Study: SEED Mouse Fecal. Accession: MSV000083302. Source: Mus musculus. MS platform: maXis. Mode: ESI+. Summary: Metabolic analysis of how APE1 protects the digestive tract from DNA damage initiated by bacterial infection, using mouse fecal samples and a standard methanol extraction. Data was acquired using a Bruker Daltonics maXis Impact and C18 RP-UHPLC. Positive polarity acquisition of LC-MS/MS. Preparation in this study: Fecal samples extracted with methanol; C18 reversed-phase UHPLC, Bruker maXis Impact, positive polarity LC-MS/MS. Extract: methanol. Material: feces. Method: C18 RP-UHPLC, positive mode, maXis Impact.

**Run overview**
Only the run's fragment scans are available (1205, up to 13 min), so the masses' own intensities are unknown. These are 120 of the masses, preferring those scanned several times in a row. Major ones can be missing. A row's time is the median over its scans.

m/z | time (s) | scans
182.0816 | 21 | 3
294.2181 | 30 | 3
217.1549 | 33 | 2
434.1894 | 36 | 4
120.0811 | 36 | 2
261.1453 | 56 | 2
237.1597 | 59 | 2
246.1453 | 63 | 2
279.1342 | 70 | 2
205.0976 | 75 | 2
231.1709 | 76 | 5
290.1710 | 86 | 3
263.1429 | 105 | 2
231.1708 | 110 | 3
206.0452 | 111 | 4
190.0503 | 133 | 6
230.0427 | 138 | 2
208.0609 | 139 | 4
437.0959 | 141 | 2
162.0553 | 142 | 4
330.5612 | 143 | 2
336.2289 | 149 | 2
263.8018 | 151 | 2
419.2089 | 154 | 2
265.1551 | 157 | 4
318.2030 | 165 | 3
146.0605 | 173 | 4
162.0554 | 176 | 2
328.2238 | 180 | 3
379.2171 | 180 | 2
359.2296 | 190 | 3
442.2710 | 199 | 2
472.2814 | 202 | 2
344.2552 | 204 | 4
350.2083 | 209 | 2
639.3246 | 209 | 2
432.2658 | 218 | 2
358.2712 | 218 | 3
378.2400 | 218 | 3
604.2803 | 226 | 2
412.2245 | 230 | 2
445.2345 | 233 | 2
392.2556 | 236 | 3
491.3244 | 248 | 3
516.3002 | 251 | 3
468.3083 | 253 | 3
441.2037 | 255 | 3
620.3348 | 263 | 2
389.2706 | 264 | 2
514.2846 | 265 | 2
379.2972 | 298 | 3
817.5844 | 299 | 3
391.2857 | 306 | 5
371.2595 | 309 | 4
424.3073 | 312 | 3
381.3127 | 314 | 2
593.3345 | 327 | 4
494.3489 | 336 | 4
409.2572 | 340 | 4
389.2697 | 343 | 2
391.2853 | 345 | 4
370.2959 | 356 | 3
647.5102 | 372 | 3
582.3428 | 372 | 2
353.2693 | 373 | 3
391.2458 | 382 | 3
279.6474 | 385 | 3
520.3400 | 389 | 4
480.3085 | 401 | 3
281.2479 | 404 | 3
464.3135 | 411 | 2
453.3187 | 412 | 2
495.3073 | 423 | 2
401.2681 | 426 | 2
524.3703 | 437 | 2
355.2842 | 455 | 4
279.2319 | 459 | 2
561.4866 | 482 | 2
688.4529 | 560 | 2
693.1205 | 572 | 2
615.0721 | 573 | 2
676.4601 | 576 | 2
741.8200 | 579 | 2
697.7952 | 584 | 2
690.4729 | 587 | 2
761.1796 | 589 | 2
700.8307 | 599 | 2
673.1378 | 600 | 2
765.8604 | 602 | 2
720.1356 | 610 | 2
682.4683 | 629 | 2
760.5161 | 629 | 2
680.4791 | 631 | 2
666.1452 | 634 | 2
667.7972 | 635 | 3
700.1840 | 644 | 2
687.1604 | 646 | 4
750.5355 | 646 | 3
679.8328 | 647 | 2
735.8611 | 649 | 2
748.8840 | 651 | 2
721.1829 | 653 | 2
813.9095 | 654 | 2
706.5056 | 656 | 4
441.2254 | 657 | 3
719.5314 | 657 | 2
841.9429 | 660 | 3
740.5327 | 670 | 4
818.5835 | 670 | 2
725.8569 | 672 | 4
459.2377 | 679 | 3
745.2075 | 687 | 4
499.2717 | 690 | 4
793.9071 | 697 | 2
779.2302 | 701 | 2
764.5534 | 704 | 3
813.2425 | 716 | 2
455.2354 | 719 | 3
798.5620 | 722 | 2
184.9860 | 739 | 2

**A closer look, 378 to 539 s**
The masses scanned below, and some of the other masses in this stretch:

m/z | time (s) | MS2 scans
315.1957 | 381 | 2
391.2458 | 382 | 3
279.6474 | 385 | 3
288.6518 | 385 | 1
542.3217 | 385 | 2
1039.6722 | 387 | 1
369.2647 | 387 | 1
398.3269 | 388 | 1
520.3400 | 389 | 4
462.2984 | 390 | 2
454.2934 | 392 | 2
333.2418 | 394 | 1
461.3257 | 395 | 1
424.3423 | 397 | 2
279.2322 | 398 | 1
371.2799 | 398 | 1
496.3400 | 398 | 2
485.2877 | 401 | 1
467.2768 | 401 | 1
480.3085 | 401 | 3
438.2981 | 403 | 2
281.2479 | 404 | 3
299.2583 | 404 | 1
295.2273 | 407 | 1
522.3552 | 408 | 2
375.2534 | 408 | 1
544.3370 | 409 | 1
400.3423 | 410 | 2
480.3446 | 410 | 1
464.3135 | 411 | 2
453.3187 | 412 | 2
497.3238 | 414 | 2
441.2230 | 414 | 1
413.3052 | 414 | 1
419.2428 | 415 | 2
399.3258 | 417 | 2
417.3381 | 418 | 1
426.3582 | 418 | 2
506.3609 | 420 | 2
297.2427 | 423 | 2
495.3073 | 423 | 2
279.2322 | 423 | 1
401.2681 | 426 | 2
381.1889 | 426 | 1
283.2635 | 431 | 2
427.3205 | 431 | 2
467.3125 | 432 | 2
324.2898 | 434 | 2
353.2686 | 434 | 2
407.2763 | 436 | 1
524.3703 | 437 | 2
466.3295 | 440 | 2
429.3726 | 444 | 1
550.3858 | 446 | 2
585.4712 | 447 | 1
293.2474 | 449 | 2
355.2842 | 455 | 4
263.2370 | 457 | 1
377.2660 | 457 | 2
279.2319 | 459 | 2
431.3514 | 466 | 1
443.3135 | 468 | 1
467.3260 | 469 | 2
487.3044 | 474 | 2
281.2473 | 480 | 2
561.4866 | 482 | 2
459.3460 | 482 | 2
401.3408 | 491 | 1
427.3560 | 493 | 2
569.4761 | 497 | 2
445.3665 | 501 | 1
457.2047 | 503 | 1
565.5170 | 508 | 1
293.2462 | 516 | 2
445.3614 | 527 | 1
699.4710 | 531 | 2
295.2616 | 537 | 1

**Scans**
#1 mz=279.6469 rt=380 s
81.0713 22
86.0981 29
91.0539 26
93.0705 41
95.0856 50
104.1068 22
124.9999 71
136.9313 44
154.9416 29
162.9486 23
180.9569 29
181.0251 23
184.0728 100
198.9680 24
Formula: undetermined. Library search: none.

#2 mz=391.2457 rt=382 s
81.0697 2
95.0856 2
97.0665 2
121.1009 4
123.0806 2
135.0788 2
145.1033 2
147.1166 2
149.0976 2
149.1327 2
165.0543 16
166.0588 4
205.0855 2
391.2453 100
Tentative composition C21H36NaO5+.
Peak formulas, by exact mass:
- 81.0697 C6H9+
- 95.0856 C7H11+
- 121.1009 C9H13+
- 123.0806 C8H11O+
- 135.0788 C7H12NaO+
- 147.1166 C11H15+
- 149.1327 C11H17+
- 165.0543 C9H9O3+
- 205.0855 C12H13O3+
- 391.2453 precursor

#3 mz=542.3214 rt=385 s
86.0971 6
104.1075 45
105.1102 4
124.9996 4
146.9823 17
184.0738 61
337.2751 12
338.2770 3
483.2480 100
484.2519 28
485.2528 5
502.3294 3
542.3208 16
Probably LPC 18:2, C26H50NO7P, as [M+Na]+.
Peak formulas, by exact mass:
- 86.0971 C5H12N+
- 104.1075 C5H14NO+
- 146.9823 C2H5NaO4P+
- 337.2751 C21H37O3+
- 483.2480 C23H41NaO7P+ (loss of C3H9N)
- 542.3208 precursor

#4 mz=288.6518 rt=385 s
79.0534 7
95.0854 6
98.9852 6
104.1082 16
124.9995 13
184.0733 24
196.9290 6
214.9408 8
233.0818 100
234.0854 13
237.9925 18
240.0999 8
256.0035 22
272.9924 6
Formula: undetermined. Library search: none.

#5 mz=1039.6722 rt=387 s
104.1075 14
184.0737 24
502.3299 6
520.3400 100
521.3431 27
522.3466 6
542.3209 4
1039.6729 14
Comes out with scan 3, and together they fit one molecule, C26H50NO7P, as [M+Na]+ there and [2M+H]+ here. That would make the ion C52H101N2O14P2+.

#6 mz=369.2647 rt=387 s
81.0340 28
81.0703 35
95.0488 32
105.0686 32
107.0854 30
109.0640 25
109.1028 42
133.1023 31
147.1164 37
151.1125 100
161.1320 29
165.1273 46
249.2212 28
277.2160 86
Probably MG 18:3;O, C21H36O5, as [M+H]+.
Peak formulas, by exact mass:
- 81.0340 C5H5O+
- 81.0703 C6H9+
- 95.0488 C6H7O+
- 107.0854 C8H11+
- 133.1023 C10H13+
- 147.1164 C11H15+
- 151.1125 C10H15O+
- 161.1320 C12H17+
- 165.1273 C11H17O+
- 249.2212 C17H29O+ (loss of C4H8O4)
- 277.2160 C18H29O2+ (loss of C3H8O3)

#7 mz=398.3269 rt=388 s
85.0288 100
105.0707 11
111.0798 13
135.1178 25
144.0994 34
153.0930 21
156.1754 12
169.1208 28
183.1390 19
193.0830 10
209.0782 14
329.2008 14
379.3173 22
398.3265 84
Tentative composition C23H44NO4+. Class: Fatty Acyls.
Peak formulas, by exact mass:
- 85.0288 C4H5O2+
- 105.0707 C8H9+
- 111.0798 C7H11O+
- 135.1178 C10H15+
- 156.1754 C10H22N+
- 183.1390 C11H19O2+
- 398.3265 precursor

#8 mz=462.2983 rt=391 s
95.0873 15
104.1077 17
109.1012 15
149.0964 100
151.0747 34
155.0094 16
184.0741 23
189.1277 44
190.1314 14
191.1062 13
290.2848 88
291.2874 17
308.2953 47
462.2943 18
Probably LPE O-18:3, C23H44NO6P, as [M+H]+. A better scan would help confirm this.
Peak formulas, by exact mass:
- 104.1077 C5H14NO+
- 109.1012 C8H13+
- 149.0964 C10H13O+
- 184.0741 C5H15NO4P+
- 189.1277 C13H17O+
- 191.1062 C12H15O2+
- 290.2848 C20H36N+ (loss of C3H9O6P)
- 308.2953 C20H38NO+ (loss of C3H7O5P)
- 462.2943 precursor

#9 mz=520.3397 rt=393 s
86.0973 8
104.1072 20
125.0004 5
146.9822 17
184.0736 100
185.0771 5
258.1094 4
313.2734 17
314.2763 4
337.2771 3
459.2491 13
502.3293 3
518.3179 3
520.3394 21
Comes out with scan 3, and the two masses fit one molecule, C26H50NO7P, as [M+Na]+ there and [M+H]+ here. Tentatively the lipid LPC 18:2 (C26H50NO7P, [M+H]+).
Peak formulas, by exact mass:
- 86.0973 C5H12N+
- 104.1072 C5H14NO+
- 125.0004 C2H6O4P+
- 184.0736 C5H15NO4P+
- 313.2734 C19H37O3+
- 520.3394 precursor

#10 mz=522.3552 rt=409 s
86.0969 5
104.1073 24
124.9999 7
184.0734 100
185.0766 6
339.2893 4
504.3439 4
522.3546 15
lysophosphatidylcholine; LPC 18:1; C26H52NO7P; [M+H]+.
Peak formulas, by exact mass:
- 86.0969 C5H12N+
- 104.1073 C5H14NO+
- 124.9999 C2H6O4P+
- 184.0734 C5H15NO4P+
- 504.3439 C26H51NO6P+ (loss of H2O)
- 522.3546 precursor

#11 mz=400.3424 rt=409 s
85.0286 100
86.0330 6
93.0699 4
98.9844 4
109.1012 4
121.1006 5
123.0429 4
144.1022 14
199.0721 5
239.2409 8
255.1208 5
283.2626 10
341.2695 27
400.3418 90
[M+H]+ of CAR 16:0, C23H45NO4 (rule-based lipid annotation).
Peak formulas, by exact mass:
- 85.0286 C4H5O2+
- 93.0699 C7H9+
- 109.1012 C8H13+
- 121.1006 C9H13+
- 144.1022 C7H14NO2+
- 283.2626 C18H35O2+ (loss of C5H11NO2)
- 341.2695 C20H37O4+ (loss of C3H9N)
- 400.3418 precursor

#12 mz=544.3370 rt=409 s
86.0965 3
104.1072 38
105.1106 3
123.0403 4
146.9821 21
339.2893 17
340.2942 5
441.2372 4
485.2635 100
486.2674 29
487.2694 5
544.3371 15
Appears at about the same time as scan 10, and the two masses fit one molecule, C26H52NO7P, as [M+H]+ there and [M+Na]+ here. That would make the ion C26H52NNaO7P+.
Peak formulas, by exact mass:
- 104.1072 C5H14NO+
- 146.9821 C2H5NaO4P+
- 485.2635 C23H43NaO7P+ (loss of C3H9N)
- 544.3371 precursor

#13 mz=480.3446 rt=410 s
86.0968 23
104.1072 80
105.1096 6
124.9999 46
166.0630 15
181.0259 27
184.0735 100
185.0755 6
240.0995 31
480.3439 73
Composition C24H51NO6P+; not identified further. Class: Glycerophospholipids.
Peak formulas, by exact mass:
- 86.0968 C5H12N+
- 104.1072 C5H14NO+
- 124.9999 C2H6O4P+
- 166.0630 C5H13NO3P+
- 181.0259 C5H10O5P+
- 184.0735 C5H15NO4P+
- 240.0995 C8H19NO5P+
- 480.3439 precursor

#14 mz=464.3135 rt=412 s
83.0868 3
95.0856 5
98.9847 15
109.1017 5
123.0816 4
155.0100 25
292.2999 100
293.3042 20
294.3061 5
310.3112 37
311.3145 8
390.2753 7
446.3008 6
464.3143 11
Ion C23H47NO6P+, likely [M+H]+ of C23H46NO6P; structure open. Class: Glycerophospholipids.
Ranked candidates for C23H46NO6P [M+H]+:
- CCCCCC=CCC=CCCCCCCCCNCCOP(=O)(O)OCC(O)CO (in silico): 0.14
- none of these: 0.86
Peak formulas, by exact mass:
- 95.0856 C7H11+
- 98.9847 H4O4P+
- 109.1017 C8H13+
- 155.0100 C3H8O5P+
- 292.2999 C20H38N+ (loss of C3H9O6P)
- 310.3112 C20H40NO+ (loss of C3H7O5P)
- 464.3143 precursor

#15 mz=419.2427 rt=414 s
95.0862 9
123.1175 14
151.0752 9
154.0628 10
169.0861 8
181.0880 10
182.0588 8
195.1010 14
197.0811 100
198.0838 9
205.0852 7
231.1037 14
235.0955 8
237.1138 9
Composition C24H35O6+; not identified further. Class: Prenol lipids.
Peak formulas, by exact mass:
- 95.0862 C7H11+
- 123.1175 C9H15+
- 151.0752 C9H11O2+
- 154.0628 C8H10O3+•
- 169.0861 C9H13O3+
- 197.0811 C10H13O4+
- 237.1138 C13H17O4+ (loss of C11H18O2)

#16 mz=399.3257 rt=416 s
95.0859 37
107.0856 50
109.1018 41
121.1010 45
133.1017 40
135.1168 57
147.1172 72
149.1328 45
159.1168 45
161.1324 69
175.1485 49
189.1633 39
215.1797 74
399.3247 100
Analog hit: 5beta-Cholestane-3alpha,7alpha,26-triol | CC(CO)CCCC(C)C1CCC2C3C(O)CC4CC(O)CCC4(C)C3CCC12C | [M+H-2H2O]+ | delta +13.9793 | +O -H2. 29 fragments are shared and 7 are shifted. Ion formula C27H43O2+. Probably CH2 oxidized to a carbonyl; the site is not known. Treat the relationship as a lead only.
Peak formulas, by exact mass:
- 95.0859 C7H11+
- 107.0856 C8H11+
- 109.1018 C8H13+
- 121.1010 C9H13+
- 133.1017 C10H13+
- 135.1168 C10H15+
- 147.1172 C11H15+
- 149.1328 C11H17+
- 159.1168 C12H15+
- 161.1324 C12H17+
- 175.1485 C13H19+
- 215.1797 C16H23+ (loss of C11H20O2)
- 399.3247 precursor

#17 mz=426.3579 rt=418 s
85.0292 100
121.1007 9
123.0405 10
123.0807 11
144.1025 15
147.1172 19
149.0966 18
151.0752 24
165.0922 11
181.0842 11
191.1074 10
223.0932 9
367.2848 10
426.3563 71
Fragments are those of a acylcarnitine. Mass fits CAR 18:1, C25H47NO4, as [M+H]+.
Peak formulas, by exact mass:
- 85.0292 C4H5O2+
- 121.1007 C9H13+
- 123.0807 C8H11O+
- 144.1025 C7H14NO2+
- 147.1172 C11H15+
- 149.0966 C10H13O+
- 151.0752 C9H11O2+
- 165.0922 C10H13O2+
- 191.1074 C12H15O2+
- 367.2848 C22H39O4+ (loss of C3H9N)
- 426.3563 precursor

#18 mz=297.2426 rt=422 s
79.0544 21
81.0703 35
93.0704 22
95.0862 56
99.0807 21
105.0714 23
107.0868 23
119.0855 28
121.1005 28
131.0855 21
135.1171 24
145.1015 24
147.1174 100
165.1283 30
Composition C18H33O3+; not identified further.
Peak formulas, by exact mass:
- 79.0544 C6H7+
- 81.0703 C6H9+
- 93.0704 C7H9+
- 95.0862 C7H11+
- 99.0807 C6H11O+ (loss of C12H22O2)
- 107.0868 C8H11+ (loss of C10H22O3)
- 119.0855 C9H11+
- 131.0855 C10H11+
- 135.1171 C10H15+ (loss of C8H18O3)
- 145.1015 C11H13+
- 147.1174 C11H15+
- 165.1283 C11H17O+ (loss of C7H16O2)

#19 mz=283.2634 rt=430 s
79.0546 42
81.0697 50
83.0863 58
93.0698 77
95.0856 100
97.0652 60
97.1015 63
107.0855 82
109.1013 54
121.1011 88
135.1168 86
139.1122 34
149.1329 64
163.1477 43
Ion C18H35O2+, likely [M+H]+ of C18H34O2; structure open. Class: Fatty Acyls.
Peak formulas, by exact mass:
- 79.0546 C6H7+
- 81.0697 C6H9+
- 83.0863 C6H11+
- 93.0698 C7H9+
- 95.0856 C7H11+ (loss of C11H24O2)
- 97.0652 C6H9O+ (loss of C12H26O)
- 97.1015 C7H13+ (loss of C11H22O2)
- 107.0855 C8H11+
- 109.1013 C8H13+ (loss of C10H22O2)
- 121.1011 C9H13+
- 135.1168 C10H15+
- 139.1122 C9H15O+ (loss of C9H20O)
- 149.1329 C11H17+

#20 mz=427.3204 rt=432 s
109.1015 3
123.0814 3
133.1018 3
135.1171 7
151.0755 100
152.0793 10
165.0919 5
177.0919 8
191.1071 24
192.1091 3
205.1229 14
Tentative composition C28H43O3+.
Ranked candidates for C28H42O3 [M+H]+:
- 13'-Hydroxy-gamma-tocotrienol, CC(=CCCC(C)=CCCC(C)=CCCC1(C)CCc2cc(O)c(C)c(C)c2O1)CO: 0.30
- none of these: 0.70
Peak formulas, by exact mass:
- 135.1171 C10H15+
- 151.0755 C9H11O2+
- 165.0919 C10H13O2+
- 177.0919 C11H13O2+
- 191.1071 C12H15O2+
- 205.1229 C13H17O2+

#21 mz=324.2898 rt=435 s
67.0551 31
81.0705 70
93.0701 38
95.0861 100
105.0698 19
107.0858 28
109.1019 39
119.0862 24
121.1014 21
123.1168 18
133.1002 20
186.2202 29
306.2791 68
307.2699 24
Composition C20H38NO2+; not identified further.
Peak formulas, by exact mass:
- 67.0551 C5H7+
- 81.0705 C6H9+
- 93.0701 C7H9+
- 95.0861 C7H11+
- 105.0698 C8H9+
- 107.0858 C8H11+
- 109.1019 C8H13+
- 119.0862 C9H11+
- 121.1014 C9H13+
- 123.1168 C9H15+
- 306.2791 C20H36NO+ (loss of H2O)

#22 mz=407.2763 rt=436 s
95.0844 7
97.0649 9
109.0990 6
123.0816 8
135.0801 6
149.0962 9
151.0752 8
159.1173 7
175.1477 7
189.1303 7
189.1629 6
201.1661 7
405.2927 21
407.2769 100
Fragments with one fitting formula: 159.1173 C12H15+, 123.0816 C8H11O+. Formula: undetermined. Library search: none.

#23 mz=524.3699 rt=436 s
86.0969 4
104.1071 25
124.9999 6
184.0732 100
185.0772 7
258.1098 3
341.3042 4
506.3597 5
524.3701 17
Level 3: LPC 18:0 | C26H54NO7P | [M+H]+.
Peak formulas, by exact mass:
- 86.0969 C5H12N+
- 104.1071 C5H14NO+
- 124.9999 C2H6O4P+
- 184.0732 C5H15NO4P+
- 341.3042 C21H41O3+ (loss of C5H14NO4P)
- 506.3597 C26H53NO6P+ (loss of H2O)
- 524.3701 precursor

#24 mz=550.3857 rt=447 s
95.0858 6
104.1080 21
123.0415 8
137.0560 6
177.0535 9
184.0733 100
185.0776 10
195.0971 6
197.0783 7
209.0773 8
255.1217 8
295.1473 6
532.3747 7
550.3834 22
[M+H]+ of LPC 20:1, C28H56NO7P (rule-based lipid annotation).
Peak formulas, by exact mass:
- 95.0858 C7H11+
- 104.1080 C5H14NO+
- 184.0733 C5H15NO4P+
- 550.3834 precursor

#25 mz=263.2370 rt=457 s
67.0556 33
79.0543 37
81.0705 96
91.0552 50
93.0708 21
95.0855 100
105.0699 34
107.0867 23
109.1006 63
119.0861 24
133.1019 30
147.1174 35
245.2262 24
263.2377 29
Composition C18H31O+; not identified further. Class: Fatty Acyls.
Peak formulas, by exact mass:
- 79.0543 C6H7+ (loss of C12H24O)
- 81.0705 C6H9+ (loss of C12H22O)
- 91.0552 C7H7+ (loss of C11H24O)
- 93.0708 C7H9+ (loss of C11H22O)
- 95.0855 C7H11+ (loss of C11H20O)
- 105.0699 C8H9+ (loss of C10H22O)
- 107.0867 C8H11+ (loss of C10H20O)
- 109.1006 C8H13+ (loss of C10H18O)
- 119.0861 C9H11+ (loss of C9H20O)
- 133.1019 C10H13+ (loss of C8H18O)
- 147.1174 C11H15+ (loss of C7H16O)
- 245.2262 C18H29+ (loss of H2O)
- 263.2377 precursor

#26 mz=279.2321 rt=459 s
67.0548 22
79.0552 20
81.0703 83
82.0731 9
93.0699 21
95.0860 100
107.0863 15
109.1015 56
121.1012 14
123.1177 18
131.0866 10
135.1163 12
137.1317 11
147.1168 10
C18H30O2, seen as [M+H]+: FA 18:3.
Peak formulas, by exact mass:
- 67.0548 C5H7+
- 79.0552 C6H7+
- 81.0703 C6H9+ (loss of C12H22O2)
- 93.0699 C7H9+ (loss of C11H22O2)
- 95.0860 C7H11+ (loss of C11H20O2)
- 107.0863 C8H11+ (loss of C10H20O2)
- 109.1015 C8H13+ (loss of C10H18O2)
- 121.1012 C9H13+ (loss of C9H18O2)
- 123.1177 C9H15+ (loss of C9H16O2)
- 131.0866 C10H11+
- 135.1163 C10H15+ (loss of C8H16O2)
- 147.1168 C11H15+ (loss of C7H16O2)

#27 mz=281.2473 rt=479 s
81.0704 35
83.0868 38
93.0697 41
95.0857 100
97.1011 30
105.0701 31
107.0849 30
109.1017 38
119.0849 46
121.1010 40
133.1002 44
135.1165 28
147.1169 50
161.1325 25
Composition C18H33O2+; not identified further. Class: Fatty Acyls.
Peak formulas, by exact mass:
- 81.0704 C6H9+
- 93.0697 C7H9+ (loss of C11H24O2)
- 95.0857 C7H11+ (loss of C11H22O2)
- 97.1011 C7H13+ (loss of C11H20O2)
- 105.0701 C8H9+
- 107.0849 C8H11+ (loss of C10H22O2)
- 109.1017 C8H13+ (loss of C10H20O2)
- 121.1010 C9H13+ (loss of C9H20O2)
- 135.1165 C10H15+ (loss of C8H18O2)
- 147.1169 C11H15+

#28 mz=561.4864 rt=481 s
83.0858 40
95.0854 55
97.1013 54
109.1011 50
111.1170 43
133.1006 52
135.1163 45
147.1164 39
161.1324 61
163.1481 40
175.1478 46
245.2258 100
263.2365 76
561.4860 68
Composition C36H65O4+; not identified further. Class: Fatty Acyls.
Peak formulas, by exact mass:
- 83.0858 C6H11+
- 95.0854 C7H11+
- 97.1013 C7H13+
- 109.1011 C8H13+
- 111.1170 C8H15+
- 135.1163 C10H15+
- 147.1164 C11H15+
- 161.1324 C12H17+
- 163.1481 C12H19+
- 175.1478 C13H19+
- 245.2258 C18H29+
- 263.2365 C18H31O+
- 561.4860 precursor

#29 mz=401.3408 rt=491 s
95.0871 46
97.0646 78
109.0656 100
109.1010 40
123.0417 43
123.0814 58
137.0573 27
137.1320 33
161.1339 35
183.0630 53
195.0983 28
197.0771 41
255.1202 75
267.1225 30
Tentative composition C27H45O2+. Some main peaks are unassigned, so the spectrum may be mixed.

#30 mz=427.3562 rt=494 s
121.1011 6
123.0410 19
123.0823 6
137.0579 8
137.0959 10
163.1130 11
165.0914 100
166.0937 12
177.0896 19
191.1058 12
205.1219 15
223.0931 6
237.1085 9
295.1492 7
Ion C29H47O2+, likely [M+H]+ of C29H46O2; structure open. A better scan would help confirm this.
Ranked candidates for C29H46O2 [M+H]+:
- CC(C)=CCCC(C)=CCCC(C)CCCC1(C)CCc2c(C)c(O)c(C)c(C)c2O1: 0.10
- Cc1c(C)c2c(c(C)c1O)CCC(C)(CCCC(C)CC=CC(C)C=CCC(C)C)O2: 0.03
- none of these: 0.87
Peak formulas, by exact mass:
- 121.1011 C9H13+
- 137.0959 C9H13O+
- 163.1130 C11H15O+
- 165.0914 C10H13O2+
- 205.1219 C13H17O2+

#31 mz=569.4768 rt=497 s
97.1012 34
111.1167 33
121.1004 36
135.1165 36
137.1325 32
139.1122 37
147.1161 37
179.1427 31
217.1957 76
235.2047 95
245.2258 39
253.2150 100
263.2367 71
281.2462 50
Tentative composition C34H65O6+. Another ion of the same compound would help confirm this.
Peak formulas, by exact mass:
- 97.1012 C7H13+
- 111.1167 C8H15+
- 135.1165 C10H15+
- 137.1325 C10H17+
- 139.1122 C9H15O+
- 179.1427 C12H19O+
- 217.1957 C16H25+
- 245.2258 C18H29+
- 263.2367 C18H31O+

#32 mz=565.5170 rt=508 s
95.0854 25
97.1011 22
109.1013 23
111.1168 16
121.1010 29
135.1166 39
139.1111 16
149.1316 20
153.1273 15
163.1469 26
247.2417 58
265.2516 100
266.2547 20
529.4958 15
Mass differences fit 2 H2O to 529.4958. Fragments with one fitting formula: 135.1166 C10H15+, 121.1010 C9H13+, 111.1168 C8H15+, 109.1013 C8H13+, 97.1011 C7H13+, 95.0854 C7H11+. Formula: undetermined. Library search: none.

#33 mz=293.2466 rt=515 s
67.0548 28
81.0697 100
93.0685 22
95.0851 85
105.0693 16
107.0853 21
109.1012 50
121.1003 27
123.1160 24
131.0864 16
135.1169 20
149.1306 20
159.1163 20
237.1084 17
Ion C19H33O2+, likely [M+H]+ of C19H32O2; structure open. A better scan would help confirm this.
Peak formulas, by exact mass:
- 67.0548 C5H7+
- 81.0697 C6H9+
- 95.0851 C7H11+ (loss of C12H22O2)
- 105.0693 C8H9+ (loss of C11H24O2)
- 107.0853 C8H11+ (loss of C11H22O2)
- 109.1012 C8H13+ (loss of C11H20O2)
- 131.0864 C10H11+
- 135.1169 C10H15+ (loss of C9H18O2)

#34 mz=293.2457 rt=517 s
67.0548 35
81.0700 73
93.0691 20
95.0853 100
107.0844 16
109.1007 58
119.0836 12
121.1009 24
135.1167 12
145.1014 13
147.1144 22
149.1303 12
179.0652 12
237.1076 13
Tentatively the lipid FA 18:3 methyl ester (C19H32O2, [M+H]+).
Peak formulas, by exact mass:
- 67.0548 C5H7+
- 81.0700 C6H9+
- 95.0853 C7H11+ (loss of C12H22O2)
- 109.1007 C8H13+ (loss of C11H20O2)
- 121.1009 C9H13+ (loss of C10H20O2)
- 135.1167 C10H15+ (loss of C9H18O2)
- 145.1014 C11H13+

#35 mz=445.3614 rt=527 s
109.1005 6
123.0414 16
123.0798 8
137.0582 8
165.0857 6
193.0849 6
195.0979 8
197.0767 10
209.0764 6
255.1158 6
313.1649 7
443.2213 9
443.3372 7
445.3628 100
Formula: undetermined. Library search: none.

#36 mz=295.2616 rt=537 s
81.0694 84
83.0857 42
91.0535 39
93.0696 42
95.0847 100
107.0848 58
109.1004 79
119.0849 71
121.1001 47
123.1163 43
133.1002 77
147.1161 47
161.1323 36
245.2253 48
Composition C19H35O2+; not identified further. A better scan would help confirm this.

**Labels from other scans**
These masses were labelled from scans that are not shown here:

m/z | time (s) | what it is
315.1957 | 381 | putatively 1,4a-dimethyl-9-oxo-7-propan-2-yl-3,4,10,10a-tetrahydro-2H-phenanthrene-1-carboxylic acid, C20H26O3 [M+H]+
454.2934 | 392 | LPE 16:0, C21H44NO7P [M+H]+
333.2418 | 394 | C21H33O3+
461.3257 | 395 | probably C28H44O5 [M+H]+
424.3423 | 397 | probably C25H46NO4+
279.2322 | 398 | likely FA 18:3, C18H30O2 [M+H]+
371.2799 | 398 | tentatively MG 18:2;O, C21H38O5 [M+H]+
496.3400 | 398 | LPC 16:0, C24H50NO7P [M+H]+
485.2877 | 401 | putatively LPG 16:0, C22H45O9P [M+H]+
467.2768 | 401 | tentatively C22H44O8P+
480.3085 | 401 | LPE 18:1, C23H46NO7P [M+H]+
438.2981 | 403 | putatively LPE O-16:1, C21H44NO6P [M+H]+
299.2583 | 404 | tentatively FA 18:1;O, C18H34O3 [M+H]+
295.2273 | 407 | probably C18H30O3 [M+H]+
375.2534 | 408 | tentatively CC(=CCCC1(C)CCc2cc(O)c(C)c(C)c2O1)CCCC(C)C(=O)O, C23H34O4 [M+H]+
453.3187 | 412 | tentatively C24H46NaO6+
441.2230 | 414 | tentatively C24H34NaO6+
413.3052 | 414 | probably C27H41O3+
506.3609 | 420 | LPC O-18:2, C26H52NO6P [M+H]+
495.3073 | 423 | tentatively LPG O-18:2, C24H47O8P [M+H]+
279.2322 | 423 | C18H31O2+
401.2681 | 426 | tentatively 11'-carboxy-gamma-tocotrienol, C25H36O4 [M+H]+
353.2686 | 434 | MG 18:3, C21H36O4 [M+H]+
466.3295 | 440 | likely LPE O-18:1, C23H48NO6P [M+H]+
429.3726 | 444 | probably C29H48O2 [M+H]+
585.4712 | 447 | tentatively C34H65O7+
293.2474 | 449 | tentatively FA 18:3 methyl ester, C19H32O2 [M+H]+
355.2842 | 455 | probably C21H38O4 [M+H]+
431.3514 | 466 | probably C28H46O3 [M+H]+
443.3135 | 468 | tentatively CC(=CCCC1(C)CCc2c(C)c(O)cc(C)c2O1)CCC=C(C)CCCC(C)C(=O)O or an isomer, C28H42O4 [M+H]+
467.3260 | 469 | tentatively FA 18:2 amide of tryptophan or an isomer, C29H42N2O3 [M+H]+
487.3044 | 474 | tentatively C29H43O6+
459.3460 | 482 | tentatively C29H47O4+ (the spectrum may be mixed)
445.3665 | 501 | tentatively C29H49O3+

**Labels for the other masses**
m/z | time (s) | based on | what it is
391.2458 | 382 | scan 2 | tentatively C21H36NaO5+
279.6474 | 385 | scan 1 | unlabelled
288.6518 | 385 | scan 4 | unlabelled
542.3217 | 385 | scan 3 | likely LPC 18:2, C26H50NO7P [M+Na]+
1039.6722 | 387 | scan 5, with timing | probably [2M+H]+ of the molecule that gives 542.3217 (likely LPC 18:2)
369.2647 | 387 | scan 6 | likely MG 18:3;O, C21H36O5 [M+H]+
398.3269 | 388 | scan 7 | tentatively C23H44NO4+
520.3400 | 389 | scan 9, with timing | probably [M+H]+ of the molecule that gives 542.3217 (likely LPC 18:2)
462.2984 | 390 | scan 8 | likely LPE O-18:3, C23H44NO6P [M+H]+
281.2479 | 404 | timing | probably [M+H-H2O]+ of the molecule that gives 299.2583 (tentatively FA 18:1;O)
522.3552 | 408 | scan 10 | LPC 18:1, C26H52NO7P [M+H]+
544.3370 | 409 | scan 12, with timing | probably [M+Na]+ of the molecule that gives 522.3552 (LPC 18:1)
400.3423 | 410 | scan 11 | CAR 16:0, C23H45NO4 [M+H]+
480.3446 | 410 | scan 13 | C24H51NO6P+
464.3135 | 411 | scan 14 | probably C23H46NO6P [M+H]+
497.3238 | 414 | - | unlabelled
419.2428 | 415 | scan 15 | C24H35O6+
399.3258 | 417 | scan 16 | C27H43O2+
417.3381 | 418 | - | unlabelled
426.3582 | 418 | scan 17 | CAR 18:1, C25H47NO4 [M+H]+
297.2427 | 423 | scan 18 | C18H33O3+
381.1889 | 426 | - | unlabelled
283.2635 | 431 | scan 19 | probably C18H34O2 [M+H]+
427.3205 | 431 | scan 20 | tentatively C28H43O3+
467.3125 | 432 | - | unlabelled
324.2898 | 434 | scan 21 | C20H38NO2+
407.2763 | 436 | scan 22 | unlabelled
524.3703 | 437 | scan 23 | LPC 18:0, C26H54NO7P [M+H]+
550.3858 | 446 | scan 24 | LPC 20:1, C28H56NO7P [M+H]+
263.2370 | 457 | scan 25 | C18H31O+
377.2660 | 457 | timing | probably [M+Na]+ of the molecule that gives 355.2842 (C21H38O4)
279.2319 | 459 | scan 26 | putatively FA 18:3, C18H30O2 [M+H]+
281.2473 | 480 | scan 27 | C18H33O2+
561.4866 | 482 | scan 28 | C36H65O4+
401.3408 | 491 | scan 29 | tentatively C27H45O2+ (the spectrum may be mixed)
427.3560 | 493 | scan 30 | probably C29H46O2 [M+H]+
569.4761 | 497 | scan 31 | tentatively C34H65O6+
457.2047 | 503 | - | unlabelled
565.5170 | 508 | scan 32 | unlabelled
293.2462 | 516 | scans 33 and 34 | tentatively FA 18:3 methyl ester, C19H32O2 [M+H]+
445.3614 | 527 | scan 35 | unlabelled
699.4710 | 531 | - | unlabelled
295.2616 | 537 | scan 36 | probably C19H35O2+

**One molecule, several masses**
- At 385 s, 3 masses probably come from one molecule, likely LPC 18:2 (C26H50NO7P): 542.3217 [M+Na]+, 520.3400 [M+H]+ and 1039.6722 [2M+H]+.
- At 404 s, 2 masses probably come from one molecule, tentatively FA 18:1;O (C18H34O3): 299.2583 [M+H]+ and 281.2479 [M+H-H2O]+.
- At 408 s, 2 masses probably come from one molecule, LPC 18:1 (C26H52NO7P): 522.3552 [M+H]+ and 544.3370 [M+Na]+.
- At 455 s, 2 masses probably come from one molecule, C21H38O4: 355.2842 [M+H]+ and 377.2660 [M+Na]+.